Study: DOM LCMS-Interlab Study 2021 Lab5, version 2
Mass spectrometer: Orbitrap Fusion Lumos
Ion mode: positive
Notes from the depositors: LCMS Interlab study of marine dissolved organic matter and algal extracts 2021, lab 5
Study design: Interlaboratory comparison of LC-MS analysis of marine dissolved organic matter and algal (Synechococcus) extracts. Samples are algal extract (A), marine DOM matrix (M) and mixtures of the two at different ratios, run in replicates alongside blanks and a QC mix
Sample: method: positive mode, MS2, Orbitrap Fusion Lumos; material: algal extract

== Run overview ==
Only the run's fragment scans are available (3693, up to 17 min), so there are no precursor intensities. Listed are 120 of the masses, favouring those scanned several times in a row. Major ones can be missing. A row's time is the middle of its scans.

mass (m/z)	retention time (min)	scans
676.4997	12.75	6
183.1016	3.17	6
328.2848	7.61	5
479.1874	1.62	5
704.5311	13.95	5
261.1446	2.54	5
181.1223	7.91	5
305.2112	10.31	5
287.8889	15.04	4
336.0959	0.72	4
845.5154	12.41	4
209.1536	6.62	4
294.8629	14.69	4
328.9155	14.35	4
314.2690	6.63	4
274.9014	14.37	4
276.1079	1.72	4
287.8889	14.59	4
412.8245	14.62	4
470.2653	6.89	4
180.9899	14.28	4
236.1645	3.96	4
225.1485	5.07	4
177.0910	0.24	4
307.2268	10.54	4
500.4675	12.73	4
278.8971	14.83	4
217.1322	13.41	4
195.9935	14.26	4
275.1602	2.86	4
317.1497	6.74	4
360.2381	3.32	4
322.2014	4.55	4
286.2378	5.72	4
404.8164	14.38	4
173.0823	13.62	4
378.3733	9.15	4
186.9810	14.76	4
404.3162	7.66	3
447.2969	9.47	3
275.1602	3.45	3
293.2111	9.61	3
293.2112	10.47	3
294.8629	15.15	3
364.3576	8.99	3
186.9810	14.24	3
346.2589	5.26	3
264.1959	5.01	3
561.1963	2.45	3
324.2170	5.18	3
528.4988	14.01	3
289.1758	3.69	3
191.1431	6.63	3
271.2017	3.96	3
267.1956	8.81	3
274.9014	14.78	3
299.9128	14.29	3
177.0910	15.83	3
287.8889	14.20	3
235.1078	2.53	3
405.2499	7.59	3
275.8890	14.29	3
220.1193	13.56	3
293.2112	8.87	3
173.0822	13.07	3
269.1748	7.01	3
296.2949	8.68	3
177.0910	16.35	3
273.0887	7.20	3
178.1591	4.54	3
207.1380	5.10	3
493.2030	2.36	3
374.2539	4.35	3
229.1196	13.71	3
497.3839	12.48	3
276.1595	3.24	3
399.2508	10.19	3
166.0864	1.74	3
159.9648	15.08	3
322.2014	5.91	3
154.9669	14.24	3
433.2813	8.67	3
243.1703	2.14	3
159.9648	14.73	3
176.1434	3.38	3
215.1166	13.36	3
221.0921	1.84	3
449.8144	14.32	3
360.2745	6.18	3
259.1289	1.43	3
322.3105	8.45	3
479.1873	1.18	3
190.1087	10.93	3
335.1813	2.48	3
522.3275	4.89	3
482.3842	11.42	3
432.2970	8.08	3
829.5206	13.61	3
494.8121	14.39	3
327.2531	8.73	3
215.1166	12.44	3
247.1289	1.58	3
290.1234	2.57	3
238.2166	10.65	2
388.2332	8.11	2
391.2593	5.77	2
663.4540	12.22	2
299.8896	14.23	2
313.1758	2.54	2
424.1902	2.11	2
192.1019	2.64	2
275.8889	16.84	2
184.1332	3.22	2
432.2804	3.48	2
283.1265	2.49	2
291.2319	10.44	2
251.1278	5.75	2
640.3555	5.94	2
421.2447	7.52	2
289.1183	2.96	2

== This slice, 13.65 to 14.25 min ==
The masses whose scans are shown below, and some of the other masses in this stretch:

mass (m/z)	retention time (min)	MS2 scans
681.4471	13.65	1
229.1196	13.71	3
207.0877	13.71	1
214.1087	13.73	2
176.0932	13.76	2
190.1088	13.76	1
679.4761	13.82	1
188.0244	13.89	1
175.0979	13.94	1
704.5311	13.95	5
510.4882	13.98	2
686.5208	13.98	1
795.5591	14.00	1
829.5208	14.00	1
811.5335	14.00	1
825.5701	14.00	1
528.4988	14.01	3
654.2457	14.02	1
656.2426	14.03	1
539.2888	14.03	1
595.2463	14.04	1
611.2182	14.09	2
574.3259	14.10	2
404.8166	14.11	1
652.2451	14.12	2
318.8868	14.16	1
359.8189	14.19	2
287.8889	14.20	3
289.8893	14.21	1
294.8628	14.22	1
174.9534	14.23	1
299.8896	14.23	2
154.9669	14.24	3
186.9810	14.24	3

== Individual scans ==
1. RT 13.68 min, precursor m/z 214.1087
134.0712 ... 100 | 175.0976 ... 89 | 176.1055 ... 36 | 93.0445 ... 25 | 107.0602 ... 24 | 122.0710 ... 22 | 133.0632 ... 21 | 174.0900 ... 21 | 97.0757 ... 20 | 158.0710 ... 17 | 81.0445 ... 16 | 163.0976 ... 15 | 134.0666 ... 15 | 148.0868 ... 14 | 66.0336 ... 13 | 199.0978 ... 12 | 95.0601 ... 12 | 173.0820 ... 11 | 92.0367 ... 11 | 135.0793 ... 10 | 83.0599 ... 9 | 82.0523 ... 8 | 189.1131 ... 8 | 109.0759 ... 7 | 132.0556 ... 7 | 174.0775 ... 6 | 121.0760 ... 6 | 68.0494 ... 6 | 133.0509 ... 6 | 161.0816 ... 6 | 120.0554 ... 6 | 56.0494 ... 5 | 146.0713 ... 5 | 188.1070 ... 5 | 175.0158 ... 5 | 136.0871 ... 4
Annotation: Likely formula C11H11N5 ([M+H]+, ion C11H12N5+). This scan alone may not settle the call. Estimated probability 0.87.
Peaks: 56.0494: C3H6N+ | 66.0336: C4H4N+ | 68.0494: C4H6N+ | 81.0445: C4H5N2+ | 83.0599: C4H7N2+ | 92.0367: C5H4N2+• | 93.0445: C5H5N2+ | 95.0601: C5H7N2+ | 97.0757: C5H9N2+ | 107.0602: C6H7N2+ | 109.0759: C6H9N2+ | 120.0554: C6H6N3+ loss of C5H6N2 | 121.0760: C7H9N2+ loss of C4H3N3 | 122.0710: C6H8N3+ loss of C5H4N2 | 132.0556: C7H6N3+ loss of C4H6N2 | 133.0509: C6H5N4+ loss of C5H7N | 133.0632: C7H7N3+• | 134.0712: C7H8N3+ loss of C4H4N2 | 136.0871: C7H10N3+ loss of C4H2N2 | 146.0713: C8H8N3+ loss of C3H4N2 | 148.0868: C8H10N3+ loss of C3H2N2 | 158.0710: C9H8N3+ loss of C2H4N2 | 161.0816: C8H9N4+ loss of C3H3N | 173.0820: C9H9N4+ loss of C2H3N | 174.0775: C8H8N5+ loss of C3H4 | 174.0900: C9H10N4+• | 175.0976: C9H11N4+ loss of C2HN

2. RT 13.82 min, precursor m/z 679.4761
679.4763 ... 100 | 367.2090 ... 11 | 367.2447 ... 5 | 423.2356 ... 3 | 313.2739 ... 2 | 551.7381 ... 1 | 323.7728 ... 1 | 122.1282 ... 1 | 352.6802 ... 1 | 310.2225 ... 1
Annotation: Ranked ion formulas (unconfirmed): C37H68NaO9+ 0.29. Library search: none.

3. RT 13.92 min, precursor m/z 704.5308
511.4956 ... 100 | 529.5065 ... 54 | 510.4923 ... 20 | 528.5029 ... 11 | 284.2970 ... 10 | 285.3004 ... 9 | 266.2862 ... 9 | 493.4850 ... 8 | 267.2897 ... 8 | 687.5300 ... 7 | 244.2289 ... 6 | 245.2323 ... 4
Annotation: [M+H]+ of C38H73NO10; a weak lead is Alpha-Galactouronosylceramide II, CCCCCCCCCCCCCCCC(O)C(COC1OC(C(=O)O)C(O)C(O)C1O)NC(=O)C(O)CCCCCCCCCCCC or something close to it. Estimated probability 0.52. Likely class: Sphingolipids.
Possible structures for C38H73NO10 [M+H]+ (probability): Alpha-Galactouronosylceramide II, CCCCCCCCCCCCCCCC(O)C(COC1OC(C(=O)O)C(O)C(O)C1O)NC(=O)C(O)CCCCCCCCCCCC: 0.38 | other: 0.62

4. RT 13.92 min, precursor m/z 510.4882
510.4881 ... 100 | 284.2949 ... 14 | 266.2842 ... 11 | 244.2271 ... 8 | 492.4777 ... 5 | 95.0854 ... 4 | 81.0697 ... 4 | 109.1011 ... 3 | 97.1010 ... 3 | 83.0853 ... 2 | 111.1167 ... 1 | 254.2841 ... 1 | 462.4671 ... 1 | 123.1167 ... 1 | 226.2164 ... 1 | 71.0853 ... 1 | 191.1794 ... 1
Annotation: The ion is C32H64NO3+. Estimated probability 1.00.
Peaks: 71.0853: C5H11+ | 81.0697: C6H9+ | 83.0853: C6H11+ | 95.0854: C7H11+ | 97.1010: C7H13+ | 109.1011: C8H13+ | 111.1167: C8H15+ | 123.1167: C9H15+ | 226.2164: C14H28NO+ | 244.2271: C14H30NO2+ | 254.2841: C17H36N+ | 266.2842: C18H36N+ | 284.2949: C18H38NO+ | 462.4671: C31H60NO+ loss of CH4O2 | 492.4777: C32H62NO2+ loss of H2O | 510.4881: precursor

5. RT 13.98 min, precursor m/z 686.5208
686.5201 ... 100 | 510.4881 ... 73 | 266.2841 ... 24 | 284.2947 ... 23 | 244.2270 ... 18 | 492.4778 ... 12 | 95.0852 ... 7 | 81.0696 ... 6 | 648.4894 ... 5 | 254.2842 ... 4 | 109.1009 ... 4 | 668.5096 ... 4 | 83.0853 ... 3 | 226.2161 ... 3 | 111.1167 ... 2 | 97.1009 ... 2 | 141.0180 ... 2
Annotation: Comes out with scan 3, and together they fit one molecule, C38H73NO10, as [M+H]+ there and [M+H-H2O]+ here. [M+H-H2O]+ of C38H73NO10; a weak lead is Alpha-Galactouronosylceramide II, CCCCCCCCCCCCCCCC(O)C(COC1OC(C(=O)O)C(O)C(O)C1O)NC(=O)C(O)CCCCCCCCCCCC or something close to it. Estimated probability 0.59.
Peaks: 81.0696: C6H9+ | 83.0853: C6H11+ | 95.0852: C7H11+ | 109.1009: C8H13+ | 226.2161: C14H28NO+ | 244.2270: C14H30NO2+ | 254.2842: C17H36N+ | 266.2841: C18H36N+ | 284.2947: C18H38NO+ | 492.4778: C32H62NO2+ | 510.4881: C32H64NO3+ | 668.5096: C38H70NO8+ loss of H2O | 686.5201: precursor

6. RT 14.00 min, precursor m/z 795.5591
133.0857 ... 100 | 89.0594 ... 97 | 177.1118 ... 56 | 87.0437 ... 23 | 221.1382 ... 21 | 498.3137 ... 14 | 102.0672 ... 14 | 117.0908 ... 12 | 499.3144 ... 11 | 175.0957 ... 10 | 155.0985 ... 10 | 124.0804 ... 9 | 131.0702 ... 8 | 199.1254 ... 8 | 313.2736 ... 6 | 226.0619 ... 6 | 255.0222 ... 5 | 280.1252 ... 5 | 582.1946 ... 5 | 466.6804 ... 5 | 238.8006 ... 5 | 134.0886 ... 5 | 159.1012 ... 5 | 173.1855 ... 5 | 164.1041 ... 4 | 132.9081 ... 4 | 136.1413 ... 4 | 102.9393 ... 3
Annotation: By mass alone: 133.0857 C6H13O3+, 131.0702 C6H11O3+, 117.0908 C6H13O2+, 89.0594 C4H9O2+, 87.0437 C4H7O2+. Often a marker: 133.0857 (polyethylene glycol unit), 89.0594 (polyethylene glycol unit); isomers are possible. Formula: undetermined. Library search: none.

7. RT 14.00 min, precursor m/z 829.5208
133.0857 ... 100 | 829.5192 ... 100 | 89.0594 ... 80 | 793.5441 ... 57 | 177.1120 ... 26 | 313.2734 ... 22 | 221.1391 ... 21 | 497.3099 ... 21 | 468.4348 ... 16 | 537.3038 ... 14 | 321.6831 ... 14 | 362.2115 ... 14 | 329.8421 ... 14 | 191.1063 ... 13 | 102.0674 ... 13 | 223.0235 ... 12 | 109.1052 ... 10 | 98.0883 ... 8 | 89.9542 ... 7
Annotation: By mass alone: 133.0857 C6H13O3+, 89.0594 C4H9O2+. Often a marker: 133.0857 (polyethylene glycol unit), 89.0594 (polyethylene glycol unit); isomers are possible. Formula: undetermined. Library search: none.

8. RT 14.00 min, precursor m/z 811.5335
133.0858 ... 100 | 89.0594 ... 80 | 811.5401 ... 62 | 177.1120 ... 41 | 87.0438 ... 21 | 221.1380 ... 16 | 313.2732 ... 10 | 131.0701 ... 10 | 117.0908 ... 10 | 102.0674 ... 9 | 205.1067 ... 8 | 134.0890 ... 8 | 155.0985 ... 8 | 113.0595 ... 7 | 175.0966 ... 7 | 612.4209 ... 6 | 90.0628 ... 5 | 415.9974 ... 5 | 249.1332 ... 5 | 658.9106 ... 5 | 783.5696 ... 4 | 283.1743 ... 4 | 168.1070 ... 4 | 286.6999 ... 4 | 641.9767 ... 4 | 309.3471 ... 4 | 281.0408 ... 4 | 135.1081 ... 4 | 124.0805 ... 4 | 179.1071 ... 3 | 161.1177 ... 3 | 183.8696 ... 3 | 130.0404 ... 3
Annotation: By mass alone: 133.0858 C6H13O3+, 131.0701 C6H11O3+, 117.0908 C6H13O2+, 113.0595 C6H9O2+, 89.0594 C4H9O2+, 87.0438 C4H7O2+. Often a marker: 133.0858 (polyethylene glycol unit), 89.0594 (polyethylene glycol unit); isomers are possible. Formula: undetermined. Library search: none.

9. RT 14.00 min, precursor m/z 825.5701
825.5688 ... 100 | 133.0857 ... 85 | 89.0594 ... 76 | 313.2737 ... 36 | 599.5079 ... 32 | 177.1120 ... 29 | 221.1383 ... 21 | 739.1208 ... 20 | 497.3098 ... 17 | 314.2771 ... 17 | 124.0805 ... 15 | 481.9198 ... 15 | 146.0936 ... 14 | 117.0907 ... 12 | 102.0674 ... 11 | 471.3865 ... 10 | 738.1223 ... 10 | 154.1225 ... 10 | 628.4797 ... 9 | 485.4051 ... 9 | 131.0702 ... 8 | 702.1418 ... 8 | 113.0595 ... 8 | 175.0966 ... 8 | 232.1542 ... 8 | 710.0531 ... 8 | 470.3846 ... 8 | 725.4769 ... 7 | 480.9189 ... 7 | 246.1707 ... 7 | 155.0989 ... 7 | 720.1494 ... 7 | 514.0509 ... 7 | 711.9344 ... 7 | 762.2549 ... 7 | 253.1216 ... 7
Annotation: By mass alone: 154.1225 C9H16NO+, 133.0857 C6H13O3+, 131.0702 C6H11O3+, 117.0907 C6H13O2+, 113.0595 C6H9O2+, 89.0594 C4H9O2+. Often a marker: 133.0857 (polyethylene glycol unit), 89.0594 (polyethylene glycol unit); isomers are possible. Formula: undetermined. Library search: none.

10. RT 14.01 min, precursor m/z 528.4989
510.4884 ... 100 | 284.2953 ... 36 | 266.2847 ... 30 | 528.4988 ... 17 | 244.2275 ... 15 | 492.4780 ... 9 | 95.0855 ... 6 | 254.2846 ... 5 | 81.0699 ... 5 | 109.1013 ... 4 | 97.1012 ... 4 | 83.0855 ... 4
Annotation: Likely formula C32H65NO4 ([M+H]+, ion C32H66NO4+). Estimated probability 1.00. Likely class: Sphingolipids.
Peaks: 81.0699: C6H9+ | 95.0855: C7H11+ | 109.1013: C8H13+ | 244.2275: C14H30NO2+ | 254.2846: C17H36N+ | 510.4884: C32H64NO3+ loss of H2O | 528.4988: precursor

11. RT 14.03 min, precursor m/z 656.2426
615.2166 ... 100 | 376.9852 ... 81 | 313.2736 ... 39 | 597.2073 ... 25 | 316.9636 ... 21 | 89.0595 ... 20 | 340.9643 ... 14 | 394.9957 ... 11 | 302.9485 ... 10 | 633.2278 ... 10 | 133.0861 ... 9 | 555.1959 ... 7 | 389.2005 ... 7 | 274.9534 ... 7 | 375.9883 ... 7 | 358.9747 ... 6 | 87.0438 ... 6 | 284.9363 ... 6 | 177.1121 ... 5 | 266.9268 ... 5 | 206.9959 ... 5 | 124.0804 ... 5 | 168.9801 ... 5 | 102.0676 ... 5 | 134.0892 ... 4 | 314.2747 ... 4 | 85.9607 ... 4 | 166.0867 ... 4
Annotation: By mass alone: 89.0595 C4H9O2+, 87.0438 C4H7O2+. Often a marker: 89.0595 (polyethylene glycol unit); isomers are possible. Formula: undetermined. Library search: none.

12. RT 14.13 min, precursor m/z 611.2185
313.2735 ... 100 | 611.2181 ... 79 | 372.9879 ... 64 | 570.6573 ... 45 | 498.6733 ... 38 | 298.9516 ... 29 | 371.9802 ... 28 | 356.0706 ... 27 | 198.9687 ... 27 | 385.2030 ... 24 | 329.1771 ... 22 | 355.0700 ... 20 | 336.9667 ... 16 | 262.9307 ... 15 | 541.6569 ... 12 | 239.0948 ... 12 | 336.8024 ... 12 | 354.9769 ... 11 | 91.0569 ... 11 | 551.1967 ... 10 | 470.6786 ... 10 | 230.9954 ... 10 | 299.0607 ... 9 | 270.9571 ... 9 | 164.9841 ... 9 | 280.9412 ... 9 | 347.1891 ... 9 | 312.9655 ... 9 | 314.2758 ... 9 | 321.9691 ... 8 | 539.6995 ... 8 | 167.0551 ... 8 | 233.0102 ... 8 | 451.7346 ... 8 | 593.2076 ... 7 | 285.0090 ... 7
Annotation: Losses from the precursor: C2H4O2 to 551.1967. Formula: undetermined. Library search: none.

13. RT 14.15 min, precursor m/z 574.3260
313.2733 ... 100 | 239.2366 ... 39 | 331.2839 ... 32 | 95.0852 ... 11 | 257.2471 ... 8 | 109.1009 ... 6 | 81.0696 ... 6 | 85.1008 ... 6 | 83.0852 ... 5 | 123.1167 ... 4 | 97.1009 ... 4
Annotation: A weak lead: SQMG 16:0, C25H48O11S, [M+NH4]+. Estimated probability 0.59.
Peaks: 81.0696: C6H9+ | 83.0852: C6H11+ | 85.1008: C6H13+ | 95.0852: C7H11+ | 109.1009: C8H13+ | 123.1167: C9H15+ | 239.2366: C16H31O+ | 257.2471: C16H33O2+ | 313.2733: C19H37O3+ | 331.2839: C19H39O4+

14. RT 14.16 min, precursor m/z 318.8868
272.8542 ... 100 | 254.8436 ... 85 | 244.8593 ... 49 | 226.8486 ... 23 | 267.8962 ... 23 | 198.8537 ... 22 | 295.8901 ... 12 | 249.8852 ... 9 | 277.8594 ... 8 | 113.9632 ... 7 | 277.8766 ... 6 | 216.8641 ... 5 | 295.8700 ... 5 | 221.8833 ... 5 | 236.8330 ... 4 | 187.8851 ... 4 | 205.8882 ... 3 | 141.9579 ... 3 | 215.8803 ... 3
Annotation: Likely inorganic or metal-containing ion. Estimated probability 0.80.

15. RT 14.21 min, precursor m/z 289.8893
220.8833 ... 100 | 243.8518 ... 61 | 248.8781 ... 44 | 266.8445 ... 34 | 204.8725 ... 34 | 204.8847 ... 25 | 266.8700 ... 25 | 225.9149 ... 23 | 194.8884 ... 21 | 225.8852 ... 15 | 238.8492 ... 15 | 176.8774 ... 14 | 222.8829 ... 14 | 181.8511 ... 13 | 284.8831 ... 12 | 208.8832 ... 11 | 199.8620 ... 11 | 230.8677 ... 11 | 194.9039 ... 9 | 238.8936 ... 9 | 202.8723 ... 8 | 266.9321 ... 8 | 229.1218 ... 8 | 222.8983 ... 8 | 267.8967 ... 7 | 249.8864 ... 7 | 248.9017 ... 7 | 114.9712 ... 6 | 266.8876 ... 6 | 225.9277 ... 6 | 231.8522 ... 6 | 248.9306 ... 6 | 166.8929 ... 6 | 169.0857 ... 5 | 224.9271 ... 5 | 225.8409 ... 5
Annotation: Likely inorganic or metal-containing ion. Estimated probability 0.65.

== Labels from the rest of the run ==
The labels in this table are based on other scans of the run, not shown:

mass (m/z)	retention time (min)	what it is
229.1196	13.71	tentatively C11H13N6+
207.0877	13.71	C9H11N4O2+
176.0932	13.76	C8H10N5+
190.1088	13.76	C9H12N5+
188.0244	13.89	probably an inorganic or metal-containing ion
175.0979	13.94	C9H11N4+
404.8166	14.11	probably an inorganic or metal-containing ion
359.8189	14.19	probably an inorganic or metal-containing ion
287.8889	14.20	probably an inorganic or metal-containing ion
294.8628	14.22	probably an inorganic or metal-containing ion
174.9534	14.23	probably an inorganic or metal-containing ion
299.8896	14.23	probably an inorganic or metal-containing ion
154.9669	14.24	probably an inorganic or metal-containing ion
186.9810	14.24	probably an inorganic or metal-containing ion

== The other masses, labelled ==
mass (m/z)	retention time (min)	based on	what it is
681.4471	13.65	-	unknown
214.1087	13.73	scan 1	probably C11H11N5 [M+H]+
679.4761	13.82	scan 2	unknown
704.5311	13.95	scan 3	tentatively Alpha-Galactouronosylceramide II or an isomer, C38H73NO10 [M+H]+
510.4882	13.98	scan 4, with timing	probably [M+H-H2O]+ of the molecule that gives 528.4988 (C32H65NO4)
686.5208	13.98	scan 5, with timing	probably [M+H-H2O]+ of the molecule that gives 704.5311 (tentatively Alpha-Galactouronosylceramide II or an isomer)
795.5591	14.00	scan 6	unknown
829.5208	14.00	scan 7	unknown
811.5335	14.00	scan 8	unknown
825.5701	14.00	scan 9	unknown
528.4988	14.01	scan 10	probably C32H65NO4 [M+H]+
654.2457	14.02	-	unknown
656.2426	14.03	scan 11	unknown
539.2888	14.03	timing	probably [M+H-H2O]+ of the molecule that gives 574.3259 (tentatively SQMG 16:0)
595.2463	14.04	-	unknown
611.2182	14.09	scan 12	unknown
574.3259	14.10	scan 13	tentatively SQMG 16:0, C25H48O11S [M+NH4]+
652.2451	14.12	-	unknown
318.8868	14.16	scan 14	probably an inorganic or metal-containing ion
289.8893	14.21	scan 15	probably an inorganic or metal-containing ion

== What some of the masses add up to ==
- At 13.95 min, 2 masses probably come from one molecule, tentatively Alpha-Galactouronosylceramide II or an isomer (C38H73NO10): 704.5311 [M+H]+ and 686.5208 [M+H-H2O]+.
- At 14.01 min, 2 masses probably come from one molecule, C32H65NO4: 528.4988 [M+H]+ and 510.4882 [M+H-H2O]+.
- At 14.10 min, 2 masses probably come from one molecule, tentatively SQMG 16:0 (C25H48O11S): 574.3259 [M+NH4]+ and 539.2888 [M+H-H2O]+.